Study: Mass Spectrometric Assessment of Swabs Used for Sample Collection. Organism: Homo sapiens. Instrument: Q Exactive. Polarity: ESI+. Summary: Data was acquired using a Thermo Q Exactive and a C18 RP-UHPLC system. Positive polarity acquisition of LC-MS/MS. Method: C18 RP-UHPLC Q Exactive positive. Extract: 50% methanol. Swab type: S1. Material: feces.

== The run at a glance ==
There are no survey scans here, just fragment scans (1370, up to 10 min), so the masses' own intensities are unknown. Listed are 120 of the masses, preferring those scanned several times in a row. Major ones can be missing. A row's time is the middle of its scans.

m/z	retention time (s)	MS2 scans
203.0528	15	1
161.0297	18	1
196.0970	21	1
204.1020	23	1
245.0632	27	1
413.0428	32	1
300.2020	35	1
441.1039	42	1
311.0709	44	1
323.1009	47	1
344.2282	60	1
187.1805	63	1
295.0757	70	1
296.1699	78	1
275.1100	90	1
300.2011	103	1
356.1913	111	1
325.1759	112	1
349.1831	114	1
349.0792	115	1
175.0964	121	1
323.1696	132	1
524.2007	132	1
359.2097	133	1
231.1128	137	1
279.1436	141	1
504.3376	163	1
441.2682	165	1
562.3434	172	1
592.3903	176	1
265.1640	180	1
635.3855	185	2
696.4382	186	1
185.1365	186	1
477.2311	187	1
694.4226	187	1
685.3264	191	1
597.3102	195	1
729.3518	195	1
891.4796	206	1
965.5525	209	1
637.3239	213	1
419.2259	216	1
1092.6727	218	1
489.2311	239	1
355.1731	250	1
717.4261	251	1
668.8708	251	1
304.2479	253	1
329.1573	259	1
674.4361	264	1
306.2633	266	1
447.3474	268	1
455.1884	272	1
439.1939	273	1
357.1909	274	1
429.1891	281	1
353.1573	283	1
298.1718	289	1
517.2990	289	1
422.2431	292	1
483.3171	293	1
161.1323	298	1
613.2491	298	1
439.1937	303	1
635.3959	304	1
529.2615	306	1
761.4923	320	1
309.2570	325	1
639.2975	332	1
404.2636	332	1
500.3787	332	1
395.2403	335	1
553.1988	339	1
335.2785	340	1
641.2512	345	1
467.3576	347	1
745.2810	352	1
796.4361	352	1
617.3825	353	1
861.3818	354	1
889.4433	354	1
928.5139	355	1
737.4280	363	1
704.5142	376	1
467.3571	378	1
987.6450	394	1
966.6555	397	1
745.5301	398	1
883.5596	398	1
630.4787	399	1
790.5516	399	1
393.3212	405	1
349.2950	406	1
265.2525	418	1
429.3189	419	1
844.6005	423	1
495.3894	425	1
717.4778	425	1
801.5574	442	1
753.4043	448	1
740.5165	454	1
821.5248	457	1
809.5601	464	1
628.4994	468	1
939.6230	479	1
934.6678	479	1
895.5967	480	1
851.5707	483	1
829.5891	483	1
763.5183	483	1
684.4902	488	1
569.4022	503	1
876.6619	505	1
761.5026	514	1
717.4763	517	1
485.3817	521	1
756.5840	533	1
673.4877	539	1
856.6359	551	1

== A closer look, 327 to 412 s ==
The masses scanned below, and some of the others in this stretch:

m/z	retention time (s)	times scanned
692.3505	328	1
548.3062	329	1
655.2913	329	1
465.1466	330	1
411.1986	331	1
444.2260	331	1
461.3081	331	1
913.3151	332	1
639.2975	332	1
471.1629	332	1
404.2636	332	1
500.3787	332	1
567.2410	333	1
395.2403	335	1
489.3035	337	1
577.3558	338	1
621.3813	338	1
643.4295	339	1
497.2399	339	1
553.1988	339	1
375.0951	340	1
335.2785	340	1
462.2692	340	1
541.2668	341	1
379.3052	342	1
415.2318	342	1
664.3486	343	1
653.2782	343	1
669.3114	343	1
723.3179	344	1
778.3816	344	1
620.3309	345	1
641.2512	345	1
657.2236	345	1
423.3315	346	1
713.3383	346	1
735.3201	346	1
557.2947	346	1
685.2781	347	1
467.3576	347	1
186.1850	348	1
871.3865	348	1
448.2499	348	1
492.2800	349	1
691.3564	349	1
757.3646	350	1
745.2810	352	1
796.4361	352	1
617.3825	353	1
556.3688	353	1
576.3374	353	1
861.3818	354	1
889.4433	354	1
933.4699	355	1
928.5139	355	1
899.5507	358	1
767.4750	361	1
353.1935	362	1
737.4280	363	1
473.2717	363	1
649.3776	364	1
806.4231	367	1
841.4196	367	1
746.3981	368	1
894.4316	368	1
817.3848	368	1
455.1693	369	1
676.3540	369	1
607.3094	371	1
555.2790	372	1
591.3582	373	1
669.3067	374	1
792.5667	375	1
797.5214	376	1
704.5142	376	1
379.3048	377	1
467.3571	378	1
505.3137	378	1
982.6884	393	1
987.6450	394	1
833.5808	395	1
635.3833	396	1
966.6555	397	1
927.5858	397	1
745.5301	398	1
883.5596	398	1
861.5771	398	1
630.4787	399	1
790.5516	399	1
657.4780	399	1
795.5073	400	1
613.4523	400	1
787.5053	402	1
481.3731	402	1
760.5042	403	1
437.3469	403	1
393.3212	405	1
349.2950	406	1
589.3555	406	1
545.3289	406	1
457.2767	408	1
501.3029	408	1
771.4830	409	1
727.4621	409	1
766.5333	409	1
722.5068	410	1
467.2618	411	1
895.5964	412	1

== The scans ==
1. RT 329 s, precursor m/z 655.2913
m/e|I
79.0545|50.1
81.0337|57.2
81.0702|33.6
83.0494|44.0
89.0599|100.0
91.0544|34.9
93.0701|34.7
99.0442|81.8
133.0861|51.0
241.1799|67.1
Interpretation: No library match. Tentative formulas, best first: C39H43O9+, score 0.17. Low-mass fragments fit 99.0442 C5H7O2+, 93.0701 C7H9+, 91.0544 C7H7+, 89.0599 C4H9O2+, 83.0494 C5H7O+, 81.0702 C6H9+, 81.0337 C5H5O+, 79.0545 C6H7+. Possible markers: 91.0544 (benzyl or tropylium), 89.0599 (polyethylene glycol unit).

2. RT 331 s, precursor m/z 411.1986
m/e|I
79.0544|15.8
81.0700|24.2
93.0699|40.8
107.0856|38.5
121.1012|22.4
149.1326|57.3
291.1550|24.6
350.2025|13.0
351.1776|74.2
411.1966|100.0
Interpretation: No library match. No formula scored well. Losses from the precursor: C2H4O2 to 351.1776. Low-mass fragments fit 149.1326 C11H17+, 121.1012 C9H13+, 107.0856 C8H11+, 93.0699 C7H9+, 81.0700 C6H9+, 79.0544 C6H7+.

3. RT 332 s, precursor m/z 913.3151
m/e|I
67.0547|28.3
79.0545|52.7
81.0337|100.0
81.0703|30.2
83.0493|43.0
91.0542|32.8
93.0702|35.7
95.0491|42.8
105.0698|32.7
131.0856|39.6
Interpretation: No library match. No formula scored well. Low-mass fragments fit 131.0856 C10H11+, 105.0698 C8H9+, 95.0491 C6H7O+, 93.0702 C7H9+, 91.0542 C7H7+, 83.0493 C5H7O+, 81.0703 C6H9+, 81.0337 C5H5O+, 79.0545 C6H7+, 67.0547 C5H7+. Possible markers: 91.0542 (benzyl or tropylium).

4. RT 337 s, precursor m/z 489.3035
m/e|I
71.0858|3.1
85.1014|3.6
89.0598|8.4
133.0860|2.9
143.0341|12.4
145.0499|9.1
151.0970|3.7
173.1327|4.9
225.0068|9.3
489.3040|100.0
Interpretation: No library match. No formula scored well. Low-mass fragments fit 173.1327 C13H17+, 151.0970 C6H15O4+, 145.0499 C6H9O4+, 143.0341 C6H7O4+, 89.0598 C4H9O2+, 85.1014 C6H13+, 71.0858 C5H11+. Possible markers: 89.0598 (polyethylene glycol unit).

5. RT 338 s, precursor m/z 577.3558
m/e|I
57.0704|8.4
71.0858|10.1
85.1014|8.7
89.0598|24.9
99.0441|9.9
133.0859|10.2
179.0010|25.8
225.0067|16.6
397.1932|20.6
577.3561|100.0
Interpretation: Ion C27H54NaO11+, likely [M+Na]+ of C27H54O11; structure open. Another ion of the same compound would help confirm this.
Peaks: m/z 57.0704 C4H9+; m/z 71.0858 C5H11+; m/z 85.1014 C6H13+; m/z 89.0598 C4H9O2+; m/z 99.0441 C5H7O2+; m/z 577.3561 C27H54NaO11+ precursor

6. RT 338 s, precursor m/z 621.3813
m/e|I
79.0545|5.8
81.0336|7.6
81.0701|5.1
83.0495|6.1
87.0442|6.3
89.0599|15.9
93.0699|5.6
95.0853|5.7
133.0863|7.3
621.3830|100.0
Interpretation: Ion C29H58NaO12+, likely [M+Na]+ of C29H58O12; structure open. Another ion of the same compound would help confirm this.
Peaks: m/z 79.0545 C6H7+; m/z 81.0336 C5H5O+; m/z 81.0701 C6H9+; m/z 83.0495 C5H7O+; m/z 87.0442 C4H7O2+; m/z 89.0599 C4H9O2+; m/z 93.0699 C7H9+; m/z 95.0853 C7H11+; m/z 621.3830 C29H58NaO12+ precursor

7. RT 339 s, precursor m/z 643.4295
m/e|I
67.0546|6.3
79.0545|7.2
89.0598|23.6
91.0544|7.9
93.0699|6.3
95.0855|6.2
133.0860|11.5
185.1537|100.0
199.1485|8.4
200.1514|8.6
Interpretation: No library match. No formula scored well. Low-mass fragments fit 95.0855 C7H11+, 93.0699 C7H9+, 91.0544 C7H7+, 89.0598 C4H9O2+, 79.0545 C6H7+, 67.0546 C5H7+. Possible markers: 89.0598 (polyethylene glycol unit).

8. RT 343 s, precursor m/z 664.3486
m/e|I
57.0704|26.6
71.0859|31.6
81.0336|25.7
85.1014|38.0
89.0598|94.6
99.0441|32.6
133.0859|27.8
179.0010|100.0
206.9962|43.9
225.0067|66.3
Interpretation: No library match. No formula scored well. Low-mass fragments fit 99.0441 C5H7O2+, 89.0598 C4H9O2+, 85.1014 C6H13+, 81.0336 C5H5O+, 71.0859 C5H11+, 57.0704 C4H9+. Possible markers: 89.0598 (polyethylene glycol unit).

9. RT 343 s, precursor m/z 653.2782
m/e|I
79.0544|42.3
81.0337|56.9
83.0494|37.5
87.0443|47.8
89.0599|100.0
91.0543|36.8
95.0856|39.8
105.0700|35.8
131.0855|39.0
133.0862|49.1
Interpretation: Best ion formula, uncertain: C30H46NaO14+. Another ion of the same compound would help confirm this.
Peaks: m/z 79.0544 C6H7+; m/z 81.0337 C5H5O+; m/z 83.0494 C5H7O+; m/z 87.0443 C4H7O2+; m/z 89.0599 C4H9O2+; m/z 91.0543 C7H7+; m/z 95.0856 C7H11+; m/z 105.0700 C8H9+; m/z 131.0855 C10H11+

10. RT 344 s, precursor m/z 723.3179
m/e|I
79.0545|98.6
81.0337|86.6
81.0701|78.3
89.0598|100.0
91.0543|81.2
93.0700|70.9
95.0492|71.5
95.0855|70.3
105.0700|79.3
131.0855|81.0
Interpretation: Best ion formula, uncertain: C34H52NaO15+. Another ion of the same compound would help confirm this.
Peaks: m/z 79.0545 C6H7+; m/z 81.0337 C5H5O+; m/z 81.0701 C6H9+; m/z 89.0598 C4H9O2+; m/z 91.0543 C7H7+; m/z 93.0700 C7H9+; m/z 95.0492 C6H7O+; m/z 95.0855 C7H11+; m/z 105.0700 C8H9+; m/z 131.0855 C10H11+

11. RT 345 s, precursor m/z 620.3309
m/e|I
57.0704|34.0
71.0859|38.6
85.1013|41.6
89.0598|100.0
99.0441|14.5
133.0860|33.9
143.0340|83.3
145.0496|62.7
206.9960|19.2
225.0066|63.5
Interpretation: Ion C26H54NO13S+, likely [M+NH4]+ of C26H50O13S; structure open. Likely class: Fatty Acyls.
Peaks: m/z 57.0704 C4H9+; m/z 71.0859 C5H11+; m/z 85.1013 C6H13+; m/z 89.0598 C4H9O2+; m/z 99.0441 C5H7O2+; m/z 143.0340 C6H7O4+; m/z 145.0496 C6H9O4+; m/z 206.9960 C6H7O6S+; m/z 225.0066 C6H9O7S+
Ranked candidates for C26H50O13S [M+NH4]+: CCCCCCCCCCOCCOCCOCCOCCOCCOCCOC(=O)C(CC(=O)O)S(=O)(=O)O (in silico), p=6%; CCCCCCCCCCOCCOCCOCCOCCOCCOCCOC(=O)CC(C(=O)O)S(=O)(=O)O (in silico), p=5%; something else, p=89%

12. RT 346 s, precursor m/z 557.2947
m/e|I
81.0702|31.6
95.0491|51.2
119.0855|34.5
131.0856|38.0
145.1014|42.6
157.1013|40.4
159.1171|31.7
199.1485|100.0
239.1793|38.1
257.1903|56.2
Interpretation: Ion C28H45O11+, likely [M+H]+ of C28H44O11; structure open.
Peaks: m/z 81.0702 C6H9+; m/z 95.0491 C6H7O+; m/z 119.0855 C9H11+; m/z 131.0856 C10H11+; m/z 145.1014 C11H13+; m/z 157.1013 C12H13+; m/z 159.1171 C12H15+; m/z 199.1485 C15H19+; m/z 239.1793 C18H23+; m/z 257.1903 C18H25O+

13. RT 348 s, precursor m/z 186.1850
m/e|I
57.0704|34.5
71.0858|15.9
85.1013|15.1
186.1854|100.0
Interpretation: Ion formula C11H24NO+; adduct and structure open.
Peaks: m/z 57.0704 C4H9+; m/z 71.0858 C5H11+; m/z 85.1013 C6H13+; m/z 186.1854 C11H24NO+ precursor

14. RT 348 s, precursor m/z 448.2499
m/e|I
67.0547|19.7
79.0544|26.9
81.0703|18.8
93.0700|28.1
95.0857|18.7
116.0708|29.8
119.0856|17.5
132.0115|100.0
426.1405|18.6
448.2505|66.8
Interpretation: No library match. Tentative formulas, best first: C25H38NO4S+, score 0.38. Low-mass fragments fit 119.0856 C9H11+, 116.0708 C5H10NO2+, 95.0857 C7H11+, 93.0700 C7H9+, 81.0703 C6H9+, 79.0544 C6H7+, 67.0547 C5H7+.

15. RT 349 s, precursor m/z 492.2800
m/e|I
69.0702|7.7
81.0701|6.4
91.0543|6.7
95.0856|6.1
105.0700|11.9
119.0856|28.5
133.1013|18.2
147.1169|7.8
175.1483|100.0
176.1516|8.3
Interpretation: Ion C23H42NO10+, likely [M+NH4]+ of C23H38O10; structure open.
Peaks: m/z 69.0702 C5H9+; m/z 81.0701 C6H9+; m/z 91.0543 C7H7+; m/z 95.0856 C7H11+; m/z 105.0700 C8H9+; m/z 119.0856 C9H11+; m/z 147.1169 C11H15+; m/z 175.1483 C13H19+

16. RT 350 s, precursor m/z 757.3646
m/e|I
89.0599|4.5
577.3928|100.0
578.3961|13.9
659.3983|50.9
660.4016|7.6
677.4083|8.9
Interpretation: Level 4: C40H49FN8O4S | [M+H]+.
Peaks: m/z 659.3983 C40H48FN8+ (H2O4S lost); m/z 677.4083 C40H50FN8O+ (SO3 lost)

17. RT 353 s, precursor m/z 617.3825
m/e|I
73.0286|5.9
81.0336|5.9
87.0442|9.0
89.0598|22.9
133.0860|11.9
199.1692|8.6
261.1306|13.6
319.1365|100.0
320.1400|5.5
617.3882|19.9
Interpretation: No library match. No formula scored well. Low-mass fragments fit 89.0598 C4H9O2+, 87.0442 C4H7O2+, 81.0336 C5H5O+, 73.0286 C3H5O2+. Possible markers: 89.0598 (polyethylene glycol unit).

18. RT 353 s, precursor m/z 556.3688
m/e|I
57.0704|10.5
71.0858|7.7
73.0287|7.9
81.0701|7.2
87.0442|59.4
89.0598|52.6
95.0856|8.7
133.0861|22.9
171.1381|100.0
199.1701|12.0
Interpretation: Ion C26H54NO11+, likely [M+NH4]+ of C26H50O11; structure open.
Peaks: m/z 57.0704 C4H9+; m/z 71.0858 C5H11+; m/z 73.0287 C3H5O2+; m/z 81.0701 C6H9+; m/z 87.0442 C4H7O2+; m/z 89.0598 C4H9O2+; m/z 95.0856 C7H11+; m/z 171.1381 C10H19O2+; m/z 199.1701 C12H23O2+
Ranked candidates for C26H50O11 [M+NH4]+: CCCCCCCC(=O)OCCOCCOCCOCCOCCOCCOCCOCCOC(C)=O, p=10%; CCCCC(CC)C(=O)OCCOCCOCCOCCOCCOCCOCCOCCOC(C)=O, p=9%; CCCCCCCC(=O)OCCOCCOCCOCCOCCOCCOCCOCCC(=O)OC, p=4%; CCCCCCCCCC(=O)OCCOCCOCCOCCOCCOCCOCCOCC(=O)O, p=3%; something else, p=74%

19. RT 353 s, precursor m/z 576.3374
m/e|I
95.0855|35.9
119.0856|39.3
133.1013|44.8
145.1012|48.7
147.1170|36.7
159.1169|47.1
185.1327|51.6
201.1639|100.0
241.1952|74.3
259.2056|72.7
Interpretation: Level 3: related to the [M+NH4]+ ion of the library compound, C=C1C(OC2OC(CO)C(O)C(O)C2O)CC2C(C)(C)C(O)CCC2(C)C1CCC(C)=CCOC(=O)CC(=O)O, with -C (-12.0000 Da). Likely C28H46O11, observed as [M+NH4]+. The link is tentative.
Peaks: m/z 95.0855 C7H11+; m/z 119.0856 C9H11+; m/z 145.1012 C11H13+; m/z 147.1170 C11H15+; m/z 159.1169 C12H15+; m/z 185.1327 C14H17+; m/z 201.1639 C15H21+; m/z 241.1952 C18H25+

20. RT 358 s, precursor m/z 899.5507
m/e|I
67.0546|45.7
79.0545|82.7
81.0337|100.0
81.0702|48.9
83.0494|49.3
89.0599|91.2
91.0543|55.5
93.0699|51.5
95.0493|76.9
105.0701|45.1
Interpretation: Ion C42H84NaO18+, likely [M+Na]+ of C42H84O18; structure open. Another ion of the same compound would help confirm this.
Peaks: m/z 67.0546 C5H7+; m/z 79.0545 C6H7+; m/z 81.0337 C5H5O+; m/z 81.0702 C6H9+; m/z 83.0494 C5H7O+; m/z 89.0599 C4H9O2+; m/z 91.0543 C7H7+; m/z 93.0699 C7H9+; m/z 95.0493 C6H7O+; m/z 105.0701 C8H9+

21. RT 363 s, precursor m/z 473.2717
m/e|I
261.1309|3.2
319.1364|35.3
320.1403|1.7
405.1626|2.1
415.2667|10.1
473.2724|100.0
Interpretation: Tentatively CCCCCCCCCC(=O)OCCOCCOCCOCCOCCOCC(=O)O (C22H42O9, [M+Na]+).
Peaks: m/z 261.1309 C10H22NaO6+; m/z 319.1364 C12H24NaO8+; m/z 415.2667 C20H40NaO7+ (C2H2O2 lost); m/z 473.2724 C22H42NaO9+ precursor
Ranked candidates for C22H42O9 [M+Na]+: CCCCCCCCCC(=O)OCCOCCOCCOCCOCCOCC(=O)O, p=57%; something else, p=43%

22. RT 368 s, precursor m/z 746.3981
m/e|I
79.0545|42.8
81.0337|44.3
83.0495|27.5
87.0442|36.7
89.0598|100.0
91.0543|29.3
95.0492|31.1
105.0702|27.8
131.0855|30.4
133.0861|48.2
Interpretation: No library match. Tentative formulas, best first: C36H60NO15+, score 0.11. Low-mass fragments fit 131.0855 C10H11+, 105.0702 C8H9+, 95.0492 C6H7O+, 91.0543 C7H7+, 89.0598 C4H9O2+, 87.0442 C4H7O2+, 83.0495 C5H7O+, 81.0337 C5H5O+, 79.0545 C6H7+. Possible markers: 91.0543 (benzyl or tropylium), 89.0598 (polyethylene glycol unit).

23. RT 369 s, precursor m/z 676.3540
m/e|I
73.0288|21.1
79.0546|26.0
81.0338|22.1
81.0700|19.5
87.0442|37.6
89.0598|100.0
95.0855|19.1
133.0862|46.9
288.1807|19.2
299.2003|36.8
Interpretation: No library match. Tentative formulas, best first: C32H54NO14+, score 0.76. If right, neutral C32H50O14, [M+NH4]+. If C32H54NO14+: assigned ions: 299.2003 C20H27O2+, 288.1807 C14H26NO5+, 95.0855 C7H11+, 89.0598 C4H9O2+, 87.0442 C4H7O2+, 81.0700 C6H9+, 81.0338 C5H5O+, 79.0546 C6H7+, 73.0288 C3H5O2+.

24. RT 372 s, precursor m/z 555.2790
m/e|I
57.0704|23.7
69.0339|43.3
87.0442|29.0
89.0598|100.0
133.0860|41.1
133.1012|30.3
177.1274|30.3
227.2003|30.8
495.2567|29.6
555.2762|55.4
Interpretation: Best ion formula, uncertain: C26H44NaO11+. Another ion of the same compound would help confirm this.
Peaks: m/z 57.0704 C4H9+; m/z 69.0339 C4H5O+; m/z 87.0442 C4H7O2+; m/z 89.0598 C4H9O2+; m/z 177.1274 C12H17O+; m/z 227.2003 C14H27O2+; m/z 495.2567 C24H40NaO9+ (C2H4O2 lost); m/z 555.2762 C26H44NaO11+ precursor

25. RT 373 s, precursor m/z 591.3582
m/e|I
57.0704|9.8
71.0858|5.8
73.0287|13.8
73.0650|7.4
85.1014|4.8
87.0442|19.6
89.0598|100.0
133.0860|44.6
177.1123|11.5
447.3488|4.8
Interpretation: [M+H]+ of C26H54O14; probably HO-PEG13-OH, OCCOCCOCCOCCOCCOCCOCCOCCOCCOCCOCCOCCOCCO or a near isomer.
Peaks: m/z 57.0704 C4H9+; m/z 71.0858 C5H11+; m/z 73.0287 C3H5O2+; m/z 73.0650 C4H9O+; m/z 85.1014 C6H13+; m/z 87.0442 C4H7O2+; m/z 89.0598 C4H9O2+
Ranked candidates for C26H54O14 [M+H]+: HO-PEG13-OH, OCCOCCOCCOCCOCCOCCOCCOCCOCCOCCOCCOCCOCCO, p=46%; something else, p=54%

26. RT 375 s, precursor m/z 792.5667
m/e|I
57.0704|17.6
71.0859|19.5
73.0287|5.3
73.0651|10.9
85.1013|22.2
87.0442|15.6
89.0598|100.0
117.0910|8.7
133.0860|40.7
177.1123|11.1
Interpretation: [M+NH4]+ of C38H78O15; probably CCCCCCCCCCOCCOCCOCCOCCOCCOCCOCCOCCOCCOCCOCCOCCOCCOCCO or a near isomer. Likely class: Organooxygen compounds.
Peaks: m/z 57.0704 C4H9+; m/z 71.0859 C5H11+; m/z 73.0287 C3H5O2+; m/z 73.0651 C4H9O+; m/z 85.1013 C6H13+; m/z 87.0442 C4H7O2+; m/z 89.0598 C4H9O2+; m/z 117.0910 C6H13O2+

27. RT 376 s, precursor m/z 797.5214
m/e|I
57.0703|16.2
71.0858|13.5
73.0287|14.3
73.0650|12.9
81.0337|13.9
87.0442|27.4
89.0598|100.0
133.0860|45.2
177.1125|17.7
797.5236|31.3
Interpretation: Elutes with scan 26, and the two masses fit one molecule, C38H78O15, as [M+NH4]+ there and [M+Na]+ here. [M+Na]+ of C38H78O15; a weak lead is CCCCCCCCCCOCCOCCOCCOCCOCCOCCOCCOCCOCCOCCOCCOCCOCCOCCO or something close to it. Another ion of the same compound would help confirm this.
Peaks: m/z 57.0703 C4H9+; m/z 71.0858 C5H11+; m/z 73.0287 C3H5O2+; m/z 73.0650 C4H9O+; m/z 81.0337 C5H5O+; m/z 87.0442 C4H7O2+; m/z 89.0598 C4H9O2+; m/z 797.5236 C38H78NaO15+ precursor

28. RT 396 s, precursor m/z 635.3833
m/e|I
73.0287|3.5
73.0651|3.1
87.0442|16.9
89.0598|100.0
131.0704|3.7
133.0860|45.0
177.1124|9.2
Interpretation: [M+H]+ of C28H58O15; probably HO-PEG14-OH, OCCOCCOCCOCCOCCOCCOCCOCCOCCOCCOCCOCCOCCOCCO or a near isomer. Likely class: Organooxygen compounds.
Peaks: m/z 87.0442 C4H7O2+; m/z 89.0598 C4H9O2+
Ranked candidates for C28H58O15 [M+H]+: HO-PEG14-OH, OCCOCCOCCOCCOCCOCCOCCOCCOCCOCCOCCOCCOCCOCCO, p=42%; something else, p=58%

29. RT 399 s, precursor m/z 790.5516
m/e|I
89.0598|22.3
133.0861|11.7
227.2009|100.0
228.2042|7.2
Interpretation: [M+NH4]+ of C38H76O15; probably CCCCCCCCCCCC(=O)OCCOCCOCCOCCOCCOCCOCCOCCOCCOCCOCCOCCOCCO or a near isomer. Likely class: Fatty Acyls.
Peaks: m/z 89.0598 C4H9O2+; m/z 227.2009 C14H27O2+

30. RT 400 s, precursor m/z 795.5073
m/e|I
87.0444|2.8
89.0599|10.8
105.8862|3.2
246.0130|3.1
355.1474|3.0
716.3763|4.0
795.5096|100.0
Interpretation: Appears at about the same time as scan 29, and the two masses fit one molecule, C38H76O15, as [M+NH4]+ there and [M+Na]+ here. [M+Na]+ of C38H76O15; a weak lead is CCCCCCCCCCCC(=O)OCCOCCOCCOCCOCCOCCOCCOCCOCCOCCOCCOCCOCCO or something close to it. Likely class: Fatty Acyls. Another ion of the same compound would help confirm this.
Peaks: m/z 87.0444 C4H7O2+; m/z 89.0599 C4H9O2+; m/z 795.5096 C38H76NaO15+ precursor

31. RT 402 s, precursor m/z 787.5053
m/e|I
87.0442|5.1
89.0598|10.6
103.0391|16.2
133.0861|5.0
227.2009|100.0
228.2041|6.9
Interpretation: [M+H]+ of C38H74O16; a weak lead is CCCCCCCCCCCC(=O)OCCOCCOCCOCCOCCOCCOCCOCCOCCOCCOCCOCCOCC(=O)O or something close to it. Likely class: Carboxylic acids and derivatives.
Peaks: m/z 87.0442 C4H7O2+; m/z 89.0598 C4H9O2+; m/z 103.0391 C4H7O3+; m/z 227.2009 C14H27O2+

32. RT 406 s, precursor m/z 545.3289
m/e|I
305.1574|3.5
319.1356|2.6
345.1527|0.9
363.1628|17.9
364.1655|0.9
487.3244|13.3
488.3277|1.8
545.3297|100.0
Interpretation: [M+Na]+ of C26H50O10; a weak lead is CCCCCCCCCCCC(=O)OCCOCCOCCOCCOCCOCCOCC(=O)O or something close to it.
Peaks: m/z 305.1574 C12H26NaO7+; m/z 319.1356 C12H24NaO8+; m/z 345.1527 C14H26NaO8+; m/z 363.1628 C14H28NaO9+; m/z 487.3244 C24H48NaO8+ (C2H2O2 lost); m/z 545.3297 C26H50NaO10+ precursor

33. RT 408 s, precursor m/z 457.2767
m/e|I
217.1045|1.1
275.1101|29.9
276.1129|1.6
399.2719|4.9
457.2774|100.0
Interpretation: [M+Na]+ of C22H42O8; probably CCCCCCCCCCCC(=O)OCCOCCOCCOCCOCC(=O)O or a near isomer. Likely class: Carboxylic acids and derivatives.
Peaks: m/z 275.1101 C10H20NaO7+; m/z 399.2719 C20H40NaO6+ (C2H2O2 lost); m/z 457.2774 C22H42NaO8+ precursor

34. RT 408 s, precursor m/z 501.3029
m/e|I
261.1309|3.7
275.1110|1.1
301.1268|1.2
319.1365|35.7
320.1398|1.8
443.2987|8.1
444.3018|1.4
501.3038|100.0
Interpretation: [M+Na]+ of C24H46O9; probably CCCCCCCCCCCC(=O)OCCOCCOCCOCCOCCOCC(=O)O or a near isomer. Likely class: Carboxylic acids and derivatives.
Peaks: m/z 261.1309 C10H22NaO6+; m/z 319.1365 C12H24NaO8+; m/z 443.2987 C22H44NaO7+ (C2H2O2 lost); m/z 501.3038 C24H46NaO9+ precursor

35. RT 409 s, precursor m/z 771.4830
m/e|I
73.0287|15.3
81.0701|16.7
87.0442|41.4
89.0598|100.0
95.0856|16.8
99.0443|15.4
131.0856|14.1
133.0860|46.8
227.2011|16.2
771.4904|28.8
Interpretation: Best ion formula, uncertain: C39H72NaO13+.
Peaks: m/z 73.0287 C3H5O2+; m/z 81.0701 C6H9+; m/z 87.0442 C4H7O2+; m/z 89.0598 C4H9O2+; m/z 95.0856 C7H11+; m/z 99.0443 C5H7O2+; m/z 131.0856 C10H11+; m/z 227.2011 C14H27O2+; m/z 771.4904 C39H72NaO13+ precursor
Ranked candidates for C39H72O13 [M+Na]+: CCCCCCCCCc1ccc(OCCOCCOCCOCCOCCOCCOCCOCCOCCOCCOCCOCCO)cc1, p=38%; CCCCC(CCCC)c1ccc(OCCOCCOCCOCCOCCOCCOCCOCCOCCOCCOCCOCCO)cc1, p=4%; something else, p=58%

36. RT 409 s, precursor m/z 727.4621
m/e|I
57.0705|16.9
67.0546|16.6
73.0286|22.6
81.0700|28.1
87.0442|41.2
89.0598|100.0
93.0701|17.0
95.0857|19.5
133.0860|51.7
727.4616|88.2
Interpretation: Best ion formula, uncertain: C37H68NaO12+. This scan alone may not settle the call.
Peaks: m/z 57.0705 C4H9+; m/z 67.0546 C5H7+; m/z 73.0286 C3H5O2+; m/z 81.0700 C6H9+; m/z 87.0442 C4H7O2+; m/z 89.0598 C4H9O2+; m/z 93.0701 C7H9+; m/z 95.0857 C7H11+; m/z 727.4616 C37H68NaO12+ precursor
Ranked candidates for C37H68O12 [M+Na]+: CCCCCCC(C)(C)c1ccc(OCCOCCOCCOCCOCCOCCOCCOCCOCCOCCOCCO)cc1, p=9%; CCCCCCCCCc1ccc(OCCOCCOCCOCCOCCOCCOCCOCCOCCOCCOCCO)cc1, p=3%; something else, p=88%

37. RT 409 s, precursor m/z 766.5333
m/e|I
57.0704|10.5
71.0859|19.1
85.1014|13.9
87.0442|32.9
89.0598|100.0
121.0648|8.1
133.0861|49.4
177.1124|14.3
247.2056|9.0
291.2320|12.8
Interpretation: [M+NH4]+ of C39H72O13; a weak lead is CCCCCCCCCc1ccc(OCCOCCOCCOCCOCCOCCOCCOCCOCCOCCOCCOCCO)cc1 or something close to it.
Peaks: m/z 57.0704 C4H9+; m/z 71.0859 C5H11+; m/z 85.1014 C6H13+; m/z 87.0442 C4H7O2+; m/z 89.0598 C4H9O2+; m/z 121.0648 C8H9O+; m/z 247.2056 C17H27O+; m/z 291.2320 C19H31O2+
Ranked candidates for C39H72O13 [M+NH4]+: CCCCCCCCCc1ccc(OCCOCCOCCOCCOCCOCCOCCOCCOCCOCCOCCOCCO)cc1, p=33%; CCCCCCC(C)(C)c1ccc(OCCOCCOCCOCCOCCOCCOCCOCCOCCOCCOCCOCCO)cc1, p=4%; something else, p=63%

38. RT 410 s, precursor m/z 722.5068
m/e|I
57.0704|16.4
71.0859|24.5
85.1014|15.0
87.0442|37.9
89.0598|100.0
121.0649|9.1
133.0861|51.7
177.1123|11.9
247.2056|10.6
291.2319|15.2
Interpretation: [M+NH4]+ of C37H68O12; a weak lead is CCCCCCCCCc1ccc(OCCOCCOCCOCCOCCOCCOCCOCCOCCOCCOCCO)cc1 or something close to it.
Peaks: m/z 57.0704 C4H9+; m/z 71.0859 C5H11+; m/z 85.1014 C6H13+; m/z 87.0442 C4H7O2+; m/z 89.0598 C4H9O2+; m/z 121.0649 C8H9O+; m/z 247.2056 C17H27O+; m/z 291.2319 C19H31O2+
Ranked candidates for C37H68O12 [M+NH4]+: CCCCCCCCCc1ccc(OCCOCCOCCOCCOCCOCCOCCOCCOCCOCCOCCO)cc1, p=37%; CCCCCCC(C)(C)c1ccc(OCCOCCOCCOCCOCCOCCOCCOCCOCCOCCOCCO)cc1, p=11%; CCC(C)CCC(CC)c1ccc(OCCOCCOCCOCCOCCOCCOCCOCCOCCOCCOCCO)cc1, p=6%; something else, p=46%

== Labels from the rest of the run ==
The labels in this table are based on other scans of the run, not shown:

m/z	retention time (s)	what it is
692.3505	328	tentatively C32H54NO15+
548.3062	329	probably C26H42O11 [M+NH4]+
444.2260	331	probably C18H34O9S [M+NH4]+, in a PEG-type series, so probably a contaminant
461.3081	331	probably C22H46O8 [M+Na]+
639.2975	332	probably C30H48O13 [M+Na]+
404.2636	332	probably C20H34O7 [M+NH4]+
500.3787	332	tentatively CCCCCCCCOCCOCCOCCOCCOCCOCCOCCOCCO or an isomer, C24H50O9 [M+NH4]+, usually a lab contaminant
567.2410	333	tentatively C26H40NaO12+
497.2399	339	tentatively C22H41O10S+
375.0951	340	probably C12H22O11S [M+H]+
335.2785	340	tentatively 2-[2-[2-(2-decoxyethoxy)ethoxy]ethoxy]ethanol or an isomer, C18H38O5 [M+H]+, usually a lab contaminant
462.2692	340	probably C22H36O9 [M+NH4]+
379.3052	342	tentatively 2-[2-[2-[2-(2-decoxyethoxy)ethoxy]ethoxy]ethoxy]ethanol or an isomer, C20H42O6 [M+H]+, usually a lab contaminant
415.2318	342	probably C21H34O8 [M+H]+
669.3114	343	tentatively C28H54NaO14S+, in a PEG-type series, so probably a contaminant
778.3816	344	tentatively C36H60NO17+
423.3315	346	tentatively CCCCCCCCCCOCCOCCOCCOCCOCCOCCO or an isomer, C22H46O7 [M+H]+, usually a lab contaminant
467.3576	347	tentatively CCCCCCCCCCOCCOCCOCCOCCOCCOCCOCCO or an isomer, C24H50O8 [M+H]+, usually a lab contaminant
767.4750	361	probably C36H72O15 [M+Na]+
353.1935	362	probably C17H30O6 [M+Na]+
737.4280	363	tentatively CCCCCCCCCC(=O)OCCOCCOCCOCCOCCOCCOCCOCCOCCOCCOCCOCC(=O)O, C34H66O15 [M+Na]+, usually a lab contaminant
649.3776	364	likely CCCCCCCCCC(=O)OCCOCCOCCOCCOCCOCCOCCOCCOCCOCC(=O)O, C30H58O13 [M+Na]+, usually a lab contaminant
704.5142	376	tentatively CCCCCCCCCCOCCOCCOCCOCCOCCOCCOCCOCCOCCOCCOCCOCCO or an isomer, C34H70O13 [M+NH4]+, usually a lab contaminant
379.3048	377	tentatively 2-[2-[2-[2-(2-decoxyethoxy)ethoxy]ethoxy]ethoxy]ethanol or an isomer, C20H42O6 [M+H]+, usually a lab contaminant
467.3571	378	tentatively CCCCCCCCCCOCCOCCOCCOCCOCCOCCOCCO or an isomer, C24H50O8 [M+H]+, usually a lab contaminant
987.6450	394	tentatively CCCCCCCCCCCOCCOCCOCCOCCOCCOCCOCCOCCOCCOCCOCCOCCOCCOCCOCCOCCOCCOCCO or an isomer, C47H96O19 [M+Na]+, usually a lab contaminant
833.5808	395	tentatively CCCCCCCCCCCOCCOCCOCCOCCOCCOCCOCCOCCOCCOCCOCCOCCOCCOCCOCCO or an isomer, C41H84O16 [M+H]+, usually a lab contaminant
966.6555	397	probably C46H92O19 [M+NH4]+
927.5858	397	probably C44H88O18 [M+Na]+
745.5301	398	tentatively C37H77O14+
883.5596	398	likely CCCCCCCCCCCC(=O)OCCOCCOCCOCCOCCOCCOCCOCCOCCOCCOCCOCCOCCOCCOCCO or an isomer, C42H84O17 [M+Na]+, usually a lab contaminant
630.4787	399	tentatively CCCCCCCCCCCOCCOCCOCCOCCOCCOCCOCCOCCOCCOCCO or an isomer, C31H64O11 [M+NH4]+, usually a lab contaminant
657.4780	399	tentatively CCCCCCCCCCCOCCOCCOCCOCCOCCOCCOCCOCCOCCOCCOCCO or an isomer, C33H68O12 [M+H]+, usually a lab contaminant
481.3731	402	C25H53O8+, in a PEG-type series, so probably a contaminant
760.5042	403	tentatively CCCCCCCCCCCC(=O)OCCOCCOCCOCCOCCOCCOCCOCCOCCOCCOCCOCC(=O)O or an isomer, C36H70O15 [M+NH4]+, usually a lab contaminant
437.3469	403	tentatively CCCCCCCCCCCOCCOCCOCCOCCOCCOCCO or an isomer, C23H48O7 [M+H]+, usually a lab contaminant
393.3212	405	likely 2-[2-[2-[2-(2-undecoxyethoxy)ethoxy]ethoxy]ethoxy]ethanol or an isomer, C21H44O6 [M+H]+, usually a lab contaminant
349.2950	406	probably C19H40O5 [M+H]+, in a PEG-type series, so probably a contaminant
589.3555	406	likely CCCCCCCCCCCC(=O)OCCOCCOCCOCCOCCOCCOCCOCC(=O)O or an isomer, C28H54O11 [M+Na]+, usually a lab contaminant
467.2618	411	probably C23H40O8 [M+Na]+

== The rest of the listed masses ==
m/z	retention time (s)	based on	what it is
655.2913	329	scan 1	not assigned
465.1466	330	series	probably a PEG-type polymer or detergent, one of a series 44.026 Da apart in neutral mass
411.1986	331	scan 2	not assigned
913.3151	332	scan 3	not assigned
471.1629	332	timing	probably [M+2Na-H]+ of the molecule that gives 444.2260 (C18H34O9S), in a PEG-type series, so probably a contaminant
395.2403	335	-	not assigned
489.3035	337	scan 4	not assigned
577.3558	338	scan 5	probably C27H54O11 [M+Na]+
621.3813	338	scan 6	probably C29H58O12 [M+Na]+
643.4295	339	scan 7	not assigned
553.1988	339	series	probably a PEG-type polymer or detergent, one of a series 44.026 Da apart in neutral mass
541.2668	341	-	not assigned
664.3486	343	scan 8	not assigned
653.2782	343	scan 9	tentatively C30H46NaO14+
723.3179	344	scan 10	tentatively C34H52NaO15+
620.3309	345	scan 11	probably C26H50O13S [M+NH4]+, in a PEG-type series, so probably a contaminant
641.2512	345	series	probably a PEG-type polymer or detergent, one of a series 44.026 Da apart in neutral mass
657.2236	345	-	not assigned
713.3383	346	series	probably a PEG-type polymer or detergent, one of a series 44.026 Da apart in neutral mass
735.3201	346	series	probably a PEG-type polymer or detergent, one of a series 44.026 Da apart in neutral mass
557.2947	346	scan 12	probably C28H44O11 [M+H]+
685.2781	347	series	probably a PEG-type polymer or detergent, one of a series 44.026 Da apart in neutral mass
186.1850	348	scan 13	C11H24NO+
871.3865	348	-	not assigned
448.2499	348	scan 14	not assigned
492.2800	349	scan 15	probably C23H38O10 [M+NH4]+
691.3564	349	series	probably a PEG-type polymer or detergent, one of a series 44.026 Da apart in neutral mass
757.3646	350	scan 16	probably C40H49FN8O4S [M+H]+
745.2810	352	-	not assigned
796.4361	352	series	probably a PEG-type polymer or detergent, one of a series 44.026 Da apart in neutral mass
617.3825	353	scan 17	not assigned
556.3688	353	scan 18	probably C26H50O11 [M+NH4]+
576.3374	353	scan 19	probably C28H46O11 [M+NH4]+
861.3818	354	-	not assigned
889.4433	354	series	probably a PEG-type polymer or detergent, one of a series 44.026 Da apart in neutral mass
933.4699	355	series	probably a PEG-type polymer or detergent, one of a series 44.026 Da apart in neutral mass
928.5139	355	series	probably a PEG-type polymer or detergent, one of a series 44.026 Da apart in neutral mass
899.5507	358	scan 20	probably C42H84O18 [M+Na]+
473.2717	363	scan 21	tentatively CCCCCCCCCC(=O)OCCOCCOCCOCCOCCOCC(=O)O, C22H42O9 [M+Na]+, usually a lab contaminant
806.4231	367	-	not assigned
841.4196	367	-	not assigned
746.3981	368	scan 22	not assigned
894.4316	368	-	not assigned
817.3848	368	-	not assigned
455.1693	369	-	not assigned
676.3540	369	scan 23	not assigned
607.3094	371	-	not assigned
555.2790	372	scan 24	tentatively C26H44NaO11+
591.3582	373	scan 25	likely HO-PEG13-OH or an isomer, C26H54O14 [M+H]+, usually a lab contaminant
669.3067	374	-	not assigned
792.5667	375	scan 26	likely CCCCCCCCCCOCCOCCOCCOCCOCCOCCOCCOCCOCCOCCOCCOCCOCCOCCO or an isomer, C38H78O15 [M+NH4]+, usually a lab contaminant
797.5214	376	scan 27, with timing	probably [M+Na]+ of the molecule that gives 792.5667 (C38H78O15), usually a lab contaminant
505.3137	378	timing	probably [M+K]+ of the molecule that gives 467.3571 (tentatively CCCCCCCCCCOCCOCCOCCOCCOCCOCCOCCO or an isomer), usually a lab contaminant
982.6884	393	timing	probably [M+NH4]+ of the molecule that gives 987.6450 (C47H96O19), usually a lab contaminant
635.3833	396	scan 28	likely HO-PEG14-OH or an isomer, C28H58O15 [M+H]+, usually a lab contaminant
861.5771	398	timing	probably [M+H]+ of the molecule that gives 883.5596 (C42H84O17), usually a lab contaminant
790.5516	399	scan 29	likely CCCCCCCCCCCC(=O)OCCOCCOCCOCCOCCOCCOCCOCCOCCOCCOCCOCCOCCO or an isomer, C38H76O15 [M+NH4]+, usually a lab contaminant
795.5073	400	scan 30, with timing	probably [M+Na]+ of the molecule that gives 790.5516 (C38H76O15), usually a lab contaminant
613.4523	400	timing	probably [M+H]+ of the molecule that gives 630.4787 (tentatively CCCCCCCCCCCOCCOCCOCCOCCOCCOCCOCCOCCOCCOCCO or an isomer), usually a lab contaminant
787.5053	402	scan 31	tentatively CCCCCCCCCCCC(=O)OCCOCCOCCOCCOCCOCCOCCOCCOCCOCCOCCOCCOCC(=O)O or an isomer, C38H74O16 [M+H]+, usually a lab contaminant
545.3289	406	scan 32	tentatively CCCCCCCCCCCC(=O)OCCOCCOCCOCCOCCOCCOCC(=O)O or an isomer, C26H50O10 [M+Na]+, usually a lab contaminant
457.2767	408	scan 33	likely CCCCCCCCCCCC(=O)OCCOCCOCCOCCOCC(=O)O or an isomer, C22H42O8 [M+Na]+, usually a lab contaminant
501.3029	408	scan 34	likely CCCCCCCCCCCC(=O)OCCOCCOCCOCCOCCOCC(=O)O or an isomer, C24H46O9 [M+Na]+, usually a lab contaminant
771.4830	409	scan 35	tentatively C39H72NaO13+
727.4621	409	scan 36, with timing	probably [M+Na]+ of the molecule that gives 722.5068 (C37H68O12), usually a lab contaminant
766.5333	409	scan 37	tentatively CCCCCCCCCc1ccc(OCCOCCOCCOCCOCCOCCOCCOCCOCCOCCOCCOCCO)cc1 or an isomer, C39H72O13 [M+NH4]+, usually a lab contaminant
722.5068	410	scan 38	tentatively CCCCCCCCCc1ccc(OCCOCCOCCOCCOCCOCCOCCOCCOCCOCCOCCO)cc1 or an isomer, C37H68O12 [M+NH4]+, usually a lab contaminant
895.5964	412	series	probably a PEG-type polymer or detergent, one of a series 44.026 Da apart in neutral mass

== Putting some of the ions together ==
- At 331 s, 2 masses probably come from one molecule, C18H34O9S, in a PEG-type series, so probably a contaminant: 444.2260 [M+NH4]+ and 471.1629 [M+2Na-H]+.
- At 375 s, 2 masses probably come from one molecule, likely CCCCCCCCCCOCCOCCOCCOCCOCCOCCOCCOCCOCCOCCOCCOCCOCCOCCO or an isomer (C38H78O15), usually a lab contaminant: 792.5667 [M+NH4]+ and 797.5214 [M+Na]+.
- At 378 s, 2 masses probably come from one molecule, tentatively CCCCCCCCCCOCCOCCOCCOCCOCCOCCOCCO or an isomer (C24H50O8), usually a lab contaminant: 467.3571 [M+H]+ and 505.3137 [M+K]+.
- At 394 s, 2 masses probably come from one molecule, tentatively CCCCCCCCCCCOCCOCCOCCOCCOCCOCCOCCOCCOCCOCCOCCOCCOCCOCCOCCOCCOCCOCCO or an isomer (C47H96O19), usually a lab contaminant: 987.6450 [M+Na]+ and 982.6884 [M+NH4]+.
- At 398 s, 2 masses probably come from one molecule, likely CCCCCCCCCCCC(=O)OCCOCCOCCOCCOCCOCCOCCOCCOCCOCCOCCOCCOCCOCCOCCO or an isomer (C42H84O17), usually a lab contaminant: 883.5596 [M+Na]+ and 861.5771 [M+H]+.
- At 399 s, 2 masses probably come from one molecule, tentatively CCCCCCCCCCCOCCOCCOCCOCCOCCOCCOCCOCCOCCOCCO or an isomer (C31H64O11), usually a lab contaminant: 630.4787 [M+NH4]+ and 613.4523 [M+H]+.
- At 399 s, 2 masses probably come from one molecule, likely CCCCCCCCCCCC(=O)OCCOCCOCCOCCOCCOCCOCCOCCOCCOCCOCCOCCOCCO or an isomer (C38H76O15), usually a lab contaminant: 790.5516 [M+NH4]+ and 795.5073 [M+Na]+.
- At 410 s, 2 masses probably come from one molecule, tentatively CCCCCCCCCc1ccc(OCCOCCOCCOCCOCCOCCOCCOCCOCCOCCOCCO)cc1 or an isomer (C37H68O12), usually a lab contaminant: 722.5068 [M+NH4]+ and 727.4621 [M+Na]+.